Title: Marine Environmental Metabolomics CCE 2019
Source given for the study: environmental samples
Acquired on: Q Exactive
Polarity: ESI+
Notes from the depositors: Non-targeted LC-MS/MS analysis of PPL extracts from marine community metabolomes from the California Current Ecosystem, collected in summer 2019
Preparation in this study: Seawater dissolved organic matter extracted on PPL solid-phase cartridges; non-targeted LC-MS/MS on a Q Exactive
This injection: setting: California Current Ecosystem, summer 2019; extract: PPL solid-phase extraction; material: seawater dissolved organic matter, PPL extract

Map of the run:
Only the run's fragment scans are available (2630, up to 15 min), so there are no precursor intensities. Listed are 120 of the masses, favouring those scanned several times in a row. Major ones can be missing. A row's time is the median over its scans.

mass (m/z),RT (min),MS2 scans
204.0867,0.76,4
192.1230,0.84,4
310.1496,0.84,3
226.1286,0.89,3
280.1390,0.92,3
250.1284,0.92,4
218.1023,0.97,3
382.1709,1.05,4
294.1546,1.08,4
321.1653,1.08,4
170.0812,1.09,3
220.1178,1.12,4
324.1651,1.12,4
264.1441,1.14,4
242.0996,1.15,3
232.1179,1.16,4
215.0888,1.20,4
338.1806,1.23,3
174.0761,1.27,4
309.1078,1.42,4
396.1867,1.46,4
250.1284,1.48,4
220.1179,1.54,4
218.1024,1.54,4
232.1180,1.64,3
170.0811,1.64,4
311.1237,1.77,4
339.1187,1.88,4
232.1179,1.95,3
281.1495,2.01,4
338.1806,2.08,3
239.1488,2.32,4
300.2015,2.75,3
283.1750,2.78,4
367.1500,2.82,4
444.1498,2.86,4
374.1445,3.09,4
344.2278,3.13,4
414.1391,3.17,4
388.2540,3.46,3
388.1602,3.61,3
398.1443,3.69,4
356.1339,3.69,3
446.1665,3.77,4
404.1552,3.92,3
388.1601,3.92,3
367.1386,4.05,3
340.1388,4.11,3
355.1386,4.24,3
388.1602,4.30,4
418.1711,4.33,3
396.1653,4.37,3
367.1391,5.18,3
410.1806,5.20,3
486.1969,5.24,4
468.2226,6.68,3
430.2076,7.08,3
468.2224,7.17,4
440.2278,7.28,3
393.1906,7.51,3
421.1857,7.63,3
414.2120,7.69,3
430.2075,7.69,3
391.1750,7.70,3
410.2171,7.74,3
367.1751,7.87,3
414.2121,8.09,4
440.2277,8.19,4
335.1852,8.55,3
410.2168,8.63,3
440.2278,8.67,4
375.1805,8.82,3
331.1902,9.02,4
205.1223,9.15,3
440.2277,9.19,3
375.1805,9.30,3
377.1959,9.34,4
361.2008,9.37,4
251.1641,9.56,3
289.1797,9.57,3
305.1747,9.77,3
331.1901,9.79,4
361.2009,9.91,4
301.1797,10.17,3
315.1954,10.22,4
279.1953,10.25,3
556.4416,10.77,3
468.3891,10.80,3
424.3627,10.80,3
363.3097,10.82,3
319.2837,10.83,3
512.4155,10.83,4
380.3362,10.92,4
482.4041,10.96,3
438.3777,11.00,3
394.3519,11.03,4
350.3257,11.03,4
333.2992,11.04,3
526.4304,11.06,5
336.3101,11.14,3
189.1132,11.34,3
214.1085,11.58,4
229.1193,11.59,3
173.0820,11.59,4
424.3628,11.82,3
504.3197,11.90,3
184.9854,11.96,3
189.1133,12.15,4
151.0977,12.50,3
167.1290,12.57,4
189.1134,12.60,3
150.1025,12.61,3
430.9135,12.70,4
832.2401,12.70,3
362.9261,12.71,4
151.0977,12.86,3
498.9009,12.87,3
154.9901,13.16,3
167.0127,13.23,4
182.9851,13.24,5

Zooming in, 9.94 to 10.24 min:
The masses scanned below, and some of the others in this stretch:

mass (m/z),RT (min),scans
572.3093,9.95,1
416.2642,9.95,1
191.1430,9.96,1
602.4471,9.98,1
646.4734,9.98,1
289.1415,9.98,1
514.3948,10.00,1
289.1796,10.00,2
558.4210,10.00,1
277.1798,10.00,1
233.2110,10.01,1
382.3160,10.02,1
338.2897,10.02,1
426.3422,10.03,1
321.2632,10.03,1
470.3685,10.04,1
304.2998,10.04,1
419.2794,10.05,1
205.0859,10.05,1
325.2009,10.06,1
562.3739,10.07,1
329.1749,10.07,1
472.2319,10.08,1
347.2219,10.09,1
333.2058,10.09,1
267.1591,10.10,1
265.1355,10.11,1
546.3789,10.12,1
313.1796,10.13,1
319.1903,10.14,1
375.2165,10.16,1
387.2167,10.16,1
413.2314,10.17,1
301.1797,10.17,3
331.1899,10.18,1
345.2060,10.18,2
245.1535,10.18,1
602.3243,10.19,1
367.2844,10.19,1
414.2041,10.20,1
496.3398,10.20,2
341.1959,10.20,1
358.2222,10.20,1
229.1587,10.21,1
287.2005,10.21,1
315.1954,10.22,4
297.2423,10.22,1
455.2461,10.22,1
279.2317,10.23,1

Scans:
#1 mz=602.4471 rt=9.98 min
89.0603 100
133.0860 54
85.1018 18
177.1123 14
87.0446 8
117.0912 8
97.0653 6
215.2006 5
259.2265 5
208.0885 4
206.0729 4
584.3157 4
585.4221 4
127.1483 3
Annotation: Level 3: related to the [M+NH4]+ ion of Polidocanol, CCCCCCCCCCCCOCCOCCOCCOCCOCCOCCOCCOCCOCCO, with +O -CH2 (+1.9793 Da). So [M+NH4]+ of C29H60O11. The scaffold is a hypothesis.
Annotated peaks:
585.4221 C29H61O11+ (loss of NH3)
259.2265 C15H31O3+
215.2006 C13H27O2+
177.1123 C8H17O4+
133.0860 C6H13O3+
127.1483 C9H19+
117.0912 C6H13O2+
89.0603 C4H9O2+
87.0446 C4H7O2+
85.1018 C6H13+

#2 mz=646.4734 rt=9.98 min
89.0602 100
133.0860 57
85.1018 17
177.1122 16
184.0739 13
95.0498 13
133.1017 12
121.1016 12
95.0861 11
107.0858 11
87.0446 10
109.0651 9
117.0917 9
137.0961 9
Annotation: Likely formula C31H64O12 ([M+NH4]+, ion C31H68NO12+). Likely class: Organooxygen compounds.
Chance of each structure for C31H64O12 [M+NH4]+:
CCCCCCCCCOCCOCCOCCOCCOCCOCCOCCOCCOCCOCCOCCO (27%)
other (73%)
Annotated peaks:
177.1122 C8H17O4+
137.0961 C9H13O+
133.1017 C10H13+
133.0860 C6H13O3+
121.1016 C9H13+
117.0917 C6H13O2+
109.0651 C7H9O+
107.0858 C8H11+
95.0861 C7H11+
95.0498 C6H7O+
89.0602 C4H9O2+
87.0446 C4H7O2+
85.1018 C6H13+

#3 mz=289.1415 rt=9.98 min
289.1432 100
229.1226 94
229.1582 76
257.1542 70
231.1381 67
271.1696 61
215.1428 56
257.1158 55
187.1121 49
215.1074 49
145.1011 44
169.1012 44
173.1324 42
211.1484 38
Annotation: Likely formula C15H22O4 ([M+Na]+, ion C15H22NaO4+). This scan alone may not settle the call.
Annotated peaks:
289.1432 C15H22NaO4+ precursor
257.1158 C14H18NaO3+ (loss of CH4O)
231.1381 C15H19O2+
229.1226 C15H17O2+
215.1428 C15H19O+
215.1074 C14H15O2+
187.1121 C13H15O+
173.1324 C13H17+
169.1012 C13H13+
145.1011 C11H13+

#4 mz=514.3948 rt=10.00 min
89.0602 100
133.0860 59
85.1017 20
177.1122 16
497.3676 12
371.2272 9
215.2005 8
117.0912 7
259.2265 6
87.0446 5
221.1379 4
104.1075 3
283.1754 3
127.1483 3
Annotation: Tentatively CCCCCCCCCOCCOCCOCCOCCOCCOCCOCCOCCO (C25H52O9, [M+NH4]+). Likely class: Organooxygen compounds.
Chance of each structure for C25H52O9 [M+NH4]+:
CCCCCCCCCOCCOCCOCCOCCOCCOCCOCCOCCO (64%)
other (36%)
Annotated peaks:
497.3676 C25H53O9+ (loss of NH3)
371.2272 C16H35O9+
259.2265 C15H31O3+
215.2005 C13H27O2+
177.1122 C8H17O4+
133.0860 C6H13O3+
117.0912 C6H13O2+
89.0602 C4H9O2+
87.0446 C4H7O2+
85.1017 C6H13+

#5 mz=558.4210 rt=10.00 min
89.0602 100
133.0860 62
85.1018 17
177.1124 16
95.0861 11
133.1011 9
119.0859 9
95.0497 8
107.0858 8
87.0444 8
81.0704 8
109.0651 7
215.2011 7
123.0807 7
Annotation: Likely formula C27H56O10 ([M+NH4]+, ion C27H60NO10+). Likely class: Organooxygen compounds.
Chance of each structure for C27H56O10 [M+NH4]+:
CCCCCCCCCOCCOCCOCCOCCOCCOCCOCCOCCOCCO (19%)
other (81%)
Annotated peaks:
215.2011 C13H27O2+
177.1124 C8H17O4+
133.1011 C10H13+
133.0860 C6H13O3+
123.0807 C8H11O+
119.0859 C9H11+
109.0651 C7H9O+
107.0858 C8H11+
95.0861 C7H11+
95.0497 C6H7O+
89.0602 C4H9O2+
87.0444 C4H7O2+
85.1018 C6H13+
81.0704 C6H9+

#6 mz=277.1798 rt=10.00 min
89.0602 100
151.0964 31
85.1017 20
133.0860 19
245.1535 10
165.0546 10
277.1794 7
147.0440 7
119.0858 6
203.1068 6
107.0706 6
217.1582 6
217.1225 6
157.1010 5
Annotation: Likely formula C17H24O3 ([M+H]+, ion C17H25O3+).
Annotated peaks:
277.1794 C17H25O3+ precursor
245.1535 C16H21O2+ (loss of CH4O)
217.1582 C15H21O+ (loss of C2H4O2)
217.1225 C14H17O2+ (loss of C3H8O)
203.1068 C13H15O2+ (loss of C4H10O)
165.0546 C9H9O3+
157.1010 C12H13+
147.0440 C9H7O2+
119.0858 C9H11+
107.0706 C4H11O3+
85.1017 C6H13+

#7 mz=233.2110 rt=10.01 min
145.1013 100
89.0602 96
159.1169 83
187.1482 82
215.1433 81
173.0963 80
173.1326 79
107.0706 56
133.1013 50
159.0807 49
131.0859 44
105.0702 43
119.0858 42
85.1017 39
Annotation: Tentative composition C13H29O3+. Some main peaks are unassigned, so the spectrum may be mixed.

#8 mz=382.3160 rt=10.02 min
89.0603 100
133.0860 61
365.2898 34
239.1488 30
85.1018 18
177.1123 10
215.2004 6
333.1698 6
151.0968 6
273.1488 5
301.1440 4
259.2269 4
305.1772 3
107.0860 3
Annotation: Likely formula C19H40O6 ([M+NH4]+, ion C19H44NO6+). Likely class: Organooxygen compounds.
Annotated peaks:
365.2898 C19H41O6+ (loss of NH3)
239.1488 C10H23O6+
177.1123 C8H17O4+
151.0968 C6H15O4+
133.0860 C6H13O3+
89.0603 C4H9O2+
85.1018 C6H13+

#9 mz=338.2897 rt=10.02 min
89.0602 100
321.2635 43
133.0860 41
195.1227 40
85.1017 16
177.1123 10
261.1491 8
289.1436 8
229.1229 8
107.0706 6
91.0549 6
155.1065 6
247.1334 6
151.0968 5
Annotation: [M+NH4]+ of C17H36O5; a weak lead is 2-[2-[2-(2-nonoxyethoxy)ethoxy]ethoxy]ethanol, CCCCCCCCCOCCOCCOCCOCCO or something close to it. Likely class: Organooxygen compounds.
Chance of each structure for C17H36O5 [M+NH4]+:
2-[2-[2-(2-nonoxyethoxy)ethoxy]ethoxy]ethanol, CCCCCCCCCOCCOCCOCCOCCO (34%)
other (66%)
Annotated peaks:
321.2635 C17H37O5+ (loss of NH3)
195.1227 C8H19O5+
155.1065 C9H15O2+
151.0968 C6H15O4+
107.0706 C4H11O3+
91.0549 C7H7+
85.1017 C6H13+

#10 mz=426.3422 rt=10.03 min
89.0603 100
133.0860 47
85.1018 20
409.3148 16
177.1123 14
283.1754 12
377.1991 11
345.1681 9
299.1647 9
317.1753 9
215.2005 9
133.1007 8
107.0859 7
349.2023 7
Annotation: Likely formula C21H44O7 ([M+NH4]+, ion C21H48NO7+). Likely class: Organooxygen compounds.
Chance of each structure for C21H44O7 [M+NH4]+:
CCCCCCCCCOCCOCCOCCOCCOCCOCCO (27%)
other (73%)
Annotated peaks:
283.1754 C12H27O7+
215.2005 C13H27O2+
177.1123 C8H17O4+
133.1007 C10H13+
133.0860 C6H13O3+
107.0859 C8H11+
89.0603 C4H9O2+
85.1018 C6H13+

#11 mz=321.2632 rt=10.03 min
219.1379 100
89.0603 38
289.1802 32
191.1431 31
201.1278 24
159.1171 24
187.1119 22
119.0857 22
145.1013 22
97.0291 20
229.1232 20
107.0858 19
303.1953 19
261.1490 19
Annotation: Comes out with scan 9, and together they fit one molecule, C17H36O5, as [M+NH4]+ there and [M+H]+ here. So this ion is probably C17H37O5+.

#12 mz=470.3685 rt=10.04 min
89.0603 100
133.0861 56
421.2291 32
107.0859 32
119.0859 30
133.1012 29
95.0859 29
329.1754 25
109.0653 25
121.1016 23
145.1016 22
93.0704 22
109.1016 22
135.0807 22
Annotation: Likely formula C23H48O8 ([M+NH4]+, ion C23H52NO8+). This scan alone may not settle the call.
Chance of each structure for C23H48O8 [M+NH4]+:
CCCCCCCCCOCCOCCOCCOCCOCCOCCOCCO (20%)
other (80%)
Annotated peaks:
145.1016 C11H13+
135.0807 C9H11O+
133.1012 C10H13+
133.0861 C6H13O3+
121.1016 C9H13+
119.0859 C9H11+
109.1016 C8H13+
109.0653 C7H9O+
107.0859 C8H11+
95.0859 C7H11+
93.0704 C7H9+
89.0603 C4H9O2+

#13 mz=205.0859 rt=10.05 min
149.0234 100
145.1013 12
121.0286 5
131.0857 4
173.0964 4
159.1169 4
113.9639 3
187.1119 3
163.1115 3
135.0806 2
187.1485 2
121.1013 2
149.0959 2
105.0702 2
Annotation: Ion formula C12H13O3+; adduct and structure open.
Annotated peaks:
149.0234 C8H5O3+ (loss of C4H8)
131.0857 C10H11+ (loss of C2H2O3)
121.0286 C7H5O2+ (loss of C5H8O)

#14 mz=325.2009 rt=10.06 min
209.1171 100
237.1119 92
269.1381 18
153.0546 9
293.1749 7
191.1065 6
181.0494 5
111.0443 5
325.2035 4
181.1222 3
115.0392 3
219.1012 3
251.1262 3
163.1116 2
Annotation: Tentative composition C18H29O5+.
Annotated peaks:
325.2035 C18H29O5+ precursor
293.1749 C17H25O4+ (loss of CH4O)
269.1381 C14H21O5+ (loss of C4H8)
237.1119 C13H17O4+ (loss of C5H12O)
209.1171 C12H17O3+
191.1065 C12H15O2+
181.0494 C9H9O4+
153.0546 C8H9O3+
111.0443 C6H7O2+

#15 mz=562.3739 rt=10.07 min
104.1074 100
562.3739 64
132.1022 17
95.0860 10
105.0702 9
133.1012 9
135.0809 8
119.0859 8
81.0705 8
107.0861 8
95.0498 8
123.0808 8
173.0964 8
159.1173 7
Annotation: Tentative composition C32H52NO7+.
Annotated peaks:
562.3739 C32H52NO7+ precursor
159.1173 C12H15+
135.0809 C9H11O+
133.1012 C10H13+
132.1022 C6H14NO2+
123.0808 C8H11O+
119.0859 C9H11+
107.0861 C8H11+
105.0702 C8H9+
104.1074 C5H14NO+
95.0860 C7H11+
95.0498 C6H7O+
81.0705 C6H9+

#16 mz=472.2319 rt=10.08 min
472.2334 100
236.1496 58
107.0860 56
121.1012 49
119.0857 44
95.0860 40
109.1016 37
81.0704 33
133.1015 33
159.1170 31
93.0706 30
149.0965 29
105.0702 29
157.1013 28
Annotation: Tentative composition C26H34NO7+.
Annotated peaks:
472.2334 C26H34NO7+ precursor
236.1496 C10H22NO5+
159.1170 C12H15+
157.1013 C12H13+
149.0965 C10H13O+
133.1015 C10H13+
121.1012 C9H13+
119.0857 C9H11+
109.1016 C8H13+
107.0860 C8H11+
105.0702 C8H9+
95.0860 C7H11+
93.0706 C7H9+
81.0704 C6H9+

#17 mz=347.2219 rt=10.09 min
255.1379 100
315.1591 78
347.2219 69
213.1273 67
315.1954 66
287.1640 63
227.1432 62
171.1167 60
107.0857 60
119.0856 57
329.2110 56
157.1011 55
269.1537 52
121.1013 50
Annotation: Ion formula C21H31O4+; adduct and structure open.
Annotated peaks:
347.2219 C21H31O4+ precursor
329.2110 C21H29O3+ (loss of H2O)
315.1954 C20H27O3+ (loss of CH4O)
287.1640 C18H23O3+ (loss of C3H8O)
269.1537 C18H21O2+
227.1432 C16H19O+
213.1273 C15H17O+
171.1167 C13H15+
157.1011 C12H13+
121.1013 C9H13+
119.0856 C9H11+
107.0857 C8H11+

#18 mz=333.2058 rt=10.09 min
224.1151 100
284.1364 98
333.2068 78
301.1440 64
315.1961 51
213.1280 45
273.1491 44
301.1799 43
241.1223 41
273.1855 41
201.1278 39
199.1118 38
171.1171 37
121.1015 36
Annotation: Ion formula C20H29O4+; adduct and structure open.
Annotated peaks:
333.2068 C20H29O4+ precursor
315.1961 C20H27O3+ (loss of H2O)
301.1799 C19H25O3+ (loss of CH4O)
273.1855 C18H25O2+ (loss of C2H4O2)
273.1491 C17H21O3+ (loss of C3H8O)
213.1280 C15H17O+
201.1278 C14H17O+
199.1118 C14H15O+
171.1171 C13H15+
121.1015 C9H13+

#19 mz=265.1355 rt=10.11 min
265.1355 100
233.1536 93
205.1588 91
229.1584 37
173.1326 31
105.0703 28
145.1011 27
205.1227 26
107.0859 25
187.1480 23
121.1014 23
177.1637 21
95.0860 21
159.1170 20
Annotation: Mass differences fit HCl to 229.1584. Small ions: 173.1326 C13H17+, 159.1170 C12H15+, 145.1011 C11H13+, 121.1014 C9H13+, 107.0859 C8H11+, 105.0703 C8H9+, 95.0860 C7H11+.

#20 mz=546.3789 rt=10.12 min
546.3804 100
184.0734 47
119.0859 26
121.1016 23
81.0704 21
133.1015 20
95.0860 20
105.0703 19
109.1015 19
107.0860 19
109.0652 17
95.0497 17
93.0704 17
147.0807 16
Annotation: Formula candidates: C32H52NO6+, score 0.89. If C32H52NO6+: assigned product ions: 147.0807 C10H11O+, 133.1015 C10H13+, 121.1016 C9H13+, 119.0859 C9H11+, 109.1015 C8H13+, 109.0652 C7H9O+, 107.0860 C8H11+, 105.0703 C8H9+, 95.0860 C7H11+, 95.0497 C6H7O+, 93.0704 C7H9+, 81.0704 C6H9+. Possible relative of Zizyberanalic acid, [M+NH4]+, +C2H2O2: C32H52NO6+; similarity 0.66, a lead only.

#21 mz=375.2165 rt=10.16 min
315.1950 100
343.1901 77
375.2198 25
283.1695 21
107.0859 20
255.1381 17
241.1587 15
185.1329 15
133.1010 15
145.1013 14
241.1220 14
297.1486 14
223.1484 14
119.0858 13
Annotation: Ion formula C22H31O5+; adduct and structure open.
Annotated peaks:
375.2198 C22H31O5+ precursor
343.1901 C21H27O4+ (loss of CH4O)
315.1950 C20H27O3+ (loss of C2H4O2)
297.1486 C19H21O3+
283.1695 C19H23O2+ (loss of C3H8O3)
255.1381 C17H19O2+
241.1587 C17H21O+
241.1220 C16H17O2+
223.1484 C17H19+
185.1329 C14H17+
145.1013 C11H13+
133.1010 C10H13+
119.0858 C9H11+
107.0859 C8H11+

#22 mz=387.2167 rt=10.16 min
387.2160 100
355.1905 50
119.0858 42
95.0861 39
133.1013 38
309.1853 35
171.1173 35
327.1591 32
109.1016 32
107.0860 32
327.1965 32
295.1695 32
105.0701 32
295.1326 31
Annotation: Ion formula C23H31O5+; adduct and structure open.
Annotated peaks:
387.2160 C23H31O5+ precursor
355.1905 C22H27O4+ (loss of CH4O)
327.1965 C21H27O3+ (loss of C2H4O2)
327.1591 C20H23O4+ (loss of C3H8O)
309.1853 C21H25O2+ (loss of C2H6O3)
295.1695 C20H23O2+ (loss of C3H8O3)
171.1173 C13H15+
133.1013 C10H13+
119.0858 C9H11+
109.1016 C8H13+
107.0860 C8H11+
105.0701 C8H9+
95.0861 C7H11+

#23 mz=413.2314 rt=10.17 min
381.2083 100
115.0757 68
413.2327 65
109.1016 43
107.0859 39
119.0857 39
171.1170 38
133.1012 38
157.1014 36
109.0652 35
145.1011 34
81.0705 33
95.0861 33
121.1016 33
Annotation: Tentative composition C25H33O5+. Another ion of the same compound would help confirm this.
Annotated peaks:
413.2327 C25H33O5+ precursor
171.1170 C13H15+
157.1014 C12H13+
145.1011 C11H13+
133.1012 C10H13+
121.1016 C9H13+
119.0857 C9H11+
115.0757 C6H11O2+
109.1016 C8H13+
109.0652 C7H9O+
107.0859 C8H11+
95.0861 C7H11+
81.0705 C6H9+

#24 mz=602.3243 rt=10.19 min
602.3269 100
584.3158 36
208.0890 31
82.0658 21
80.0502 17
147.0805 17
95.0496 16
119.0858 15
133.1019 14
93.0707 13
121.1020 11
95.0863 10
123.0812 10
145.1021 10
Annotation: Best formula C33H40FN7O3 as [M+H]+; not identified further.
Annotated peaks:
602.3269 C33H41FN7O3+ precursor
584.3158 C33H39FN7O2+ (loss of H2O)
208.0890 C10H11FN3O+
147.0805 C10H11O+
119.0858 C9H11+
95.0863 C7H11+
82.0658 C5H8N+

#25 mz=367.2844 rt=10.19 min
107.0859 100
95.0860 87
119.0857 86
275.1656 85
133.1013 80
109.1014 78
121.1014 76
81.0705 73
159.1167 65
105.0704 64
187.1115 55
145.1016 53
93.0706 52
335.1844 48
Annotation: Likely formula C22H38O4 ([M+H]+, ion C22H39O4+).
Annotated peaks:
187.1115 C13H15O+
159.1167 C12H15+
145.1016 C11H13+
133.1013 C10H13+
121.1014 C9H13+
119.0857 C9H11+
109.1014 C8H13+
107.0859 C8H11+
105.0704 C8H9+
95.0860 C7H11+
93.0706 C7H9+
81.0705 C6H9+

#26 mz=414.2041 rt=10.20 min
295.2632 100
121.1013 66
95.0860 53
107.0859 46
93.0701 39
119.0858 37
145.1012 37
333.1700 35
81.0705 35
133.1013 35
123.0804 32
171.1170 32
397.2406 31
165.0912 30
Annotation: Small ions: 171.1170 C13H15+, 145.1012 C11H13+, 133.1013 C10H13+, 123.0804 C8H11O+, 121.1013 C9H13+, 119.0858 C9H11+, 107.0859 C8H11+, 95.0860 C7H11+, 93.0701 C7H9+, 81.0705 C6H9+.

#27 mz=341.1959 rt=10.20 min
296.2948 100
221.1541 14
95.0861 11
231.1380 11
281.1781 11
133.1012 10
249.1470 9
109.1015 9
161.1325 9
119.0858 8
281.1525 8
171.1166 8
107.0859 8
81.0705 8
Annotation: Tentative composition C18H29O6+.

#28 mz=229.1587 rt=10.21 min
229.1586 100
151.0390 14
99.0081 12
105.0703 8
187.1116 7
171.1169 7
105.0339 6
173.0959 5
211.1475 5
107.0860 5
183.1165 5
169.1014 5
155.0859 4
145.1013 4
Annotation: Ion formula C16H21O+; adduct and structure open.
Annotated peaks:
229.1586 C16H21O+ precursor
187.1116 C13H15O+ (loss of C3H6)
183.1165 C14H15+ (loss of C2H6O)
171.1169 C13H15+ (loss of C3H6O)
169.1014 C13H13+ (loss of C3H8O)
155.0859 C12H11+ (loss of C4H10O)
145.1013 C11H13+ (loss of C5H8O)
107.0860 C8H11+
105.0703 C8H9+
105.0339 C7H5O+

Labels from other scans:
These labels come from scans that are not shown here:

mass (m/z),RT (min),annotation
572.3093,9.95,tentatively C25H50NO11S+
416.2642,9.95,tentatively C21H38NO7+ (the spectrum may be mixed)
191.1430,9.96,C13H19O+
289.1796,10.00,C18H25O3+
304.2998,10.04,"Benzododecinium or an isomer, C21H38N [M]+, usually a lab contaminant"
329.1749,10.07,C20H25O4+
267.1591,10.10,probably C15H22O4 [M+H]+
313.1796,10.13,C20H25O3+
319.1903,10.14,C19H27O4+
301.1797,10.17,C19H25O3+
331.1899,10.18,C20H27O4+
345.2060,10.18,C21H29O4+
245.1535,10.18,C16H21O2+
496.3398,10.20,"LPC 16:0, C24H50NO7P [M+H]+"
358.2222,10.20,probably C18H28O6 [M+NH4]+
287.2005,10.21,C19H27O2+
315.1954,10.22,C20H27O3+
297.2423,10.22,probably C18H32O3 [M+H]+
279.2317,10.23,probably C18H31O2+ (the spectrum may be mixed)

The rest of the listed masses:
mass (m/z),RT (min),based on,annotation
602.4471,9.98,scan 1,"probably C29H60O11 [M+NH4]+, in a PEG-type series, so probably a contaminant"
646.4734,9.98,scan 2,"probably C31H64O12 [M+NH4]+, in a PEG-type series, so probably a contaminant"
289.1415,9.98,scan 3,probably C15H22O4 [M+Na]+
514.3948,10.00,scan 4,"tentatively CCCCCCCCCOCCOCCOCCOCCOCCOCCOCCOCCO, C25H52O9 [M+NH4]+, usually a lab contaminant"
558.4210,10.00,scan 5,"probably C27H56O10 [M+NH4]+, in a PEG-type series, so probably a contaminant"
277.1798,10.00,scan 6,probably C17H24O3 [M+H]+
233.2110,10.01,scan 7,tentatively C13H29O3+ (the spectrum may be mixed)
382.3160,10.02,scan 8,"probably C19H40O6 [M+NH4]+, in a PEG-type series, so probably a contaminant"
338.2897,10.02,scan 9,"tentatively 2-[2-[2-(2-nonoxyethoxy)ethoxy]ethoxy]ethanol or an isomer, C17H36O5 [M+NH4]+, usually a lab contaminant"
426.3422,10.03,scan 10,"probably C21H44O7 [M+NH4]+, in a PEG-type series, so probably a contaminant"
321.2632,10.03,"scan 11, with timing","probably [M+H]+ of the molecule that gives 338.2897 (C17H36O5), usually a lab contaminant"
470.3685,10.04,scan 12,"probably C23H48O8 [M+NH4]+, in a PEG-type series, so probably a contaminant"
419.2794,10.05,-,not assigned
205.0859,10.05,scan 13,C12H13O3+
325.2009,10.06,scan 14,tentatively C18H29O5+
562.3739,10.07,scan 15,tentatively C32H52NO7+
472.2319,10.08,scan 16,tentatively C26H34NO7+
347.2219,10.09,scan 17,C21H31O4+
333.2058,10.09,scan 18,C20H29O4+
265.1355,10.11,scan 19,not assigned
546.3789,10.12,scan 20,not assigned
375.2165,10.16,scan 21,C22H31O5+
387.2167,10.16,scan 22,C23H31O5+
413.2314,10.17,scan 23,tentatively C25H33O5+
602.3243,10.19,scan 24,probably C33H40FN7O3 [M+H]+
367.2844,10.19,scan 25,probably C22H38O4 [M+H]+
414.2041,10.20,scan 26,not assigned
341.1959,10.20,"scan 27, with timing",probably [M+H]+ of the molecule that gives 358.2222 (C18H28O6)
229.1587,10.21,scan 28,C16H21O+
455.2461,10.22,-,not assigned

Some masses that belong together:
- At 10.02 min, 2 masses probably come from one molecule, tentatively 2-[2-[2-(2-nonoxyethoxy)ethoxy]ethoxy]ethanol or an isomer (C17H36O5), usually a lab contaminant: 338.2897 [M+NH4]+ and 321.2632 [M+H]+.
- At 10.20 min, 2 masses probably come from one molecule, C18H28O6: 358.2222 [M+NH4]+ and 341.1959 [M+H]+.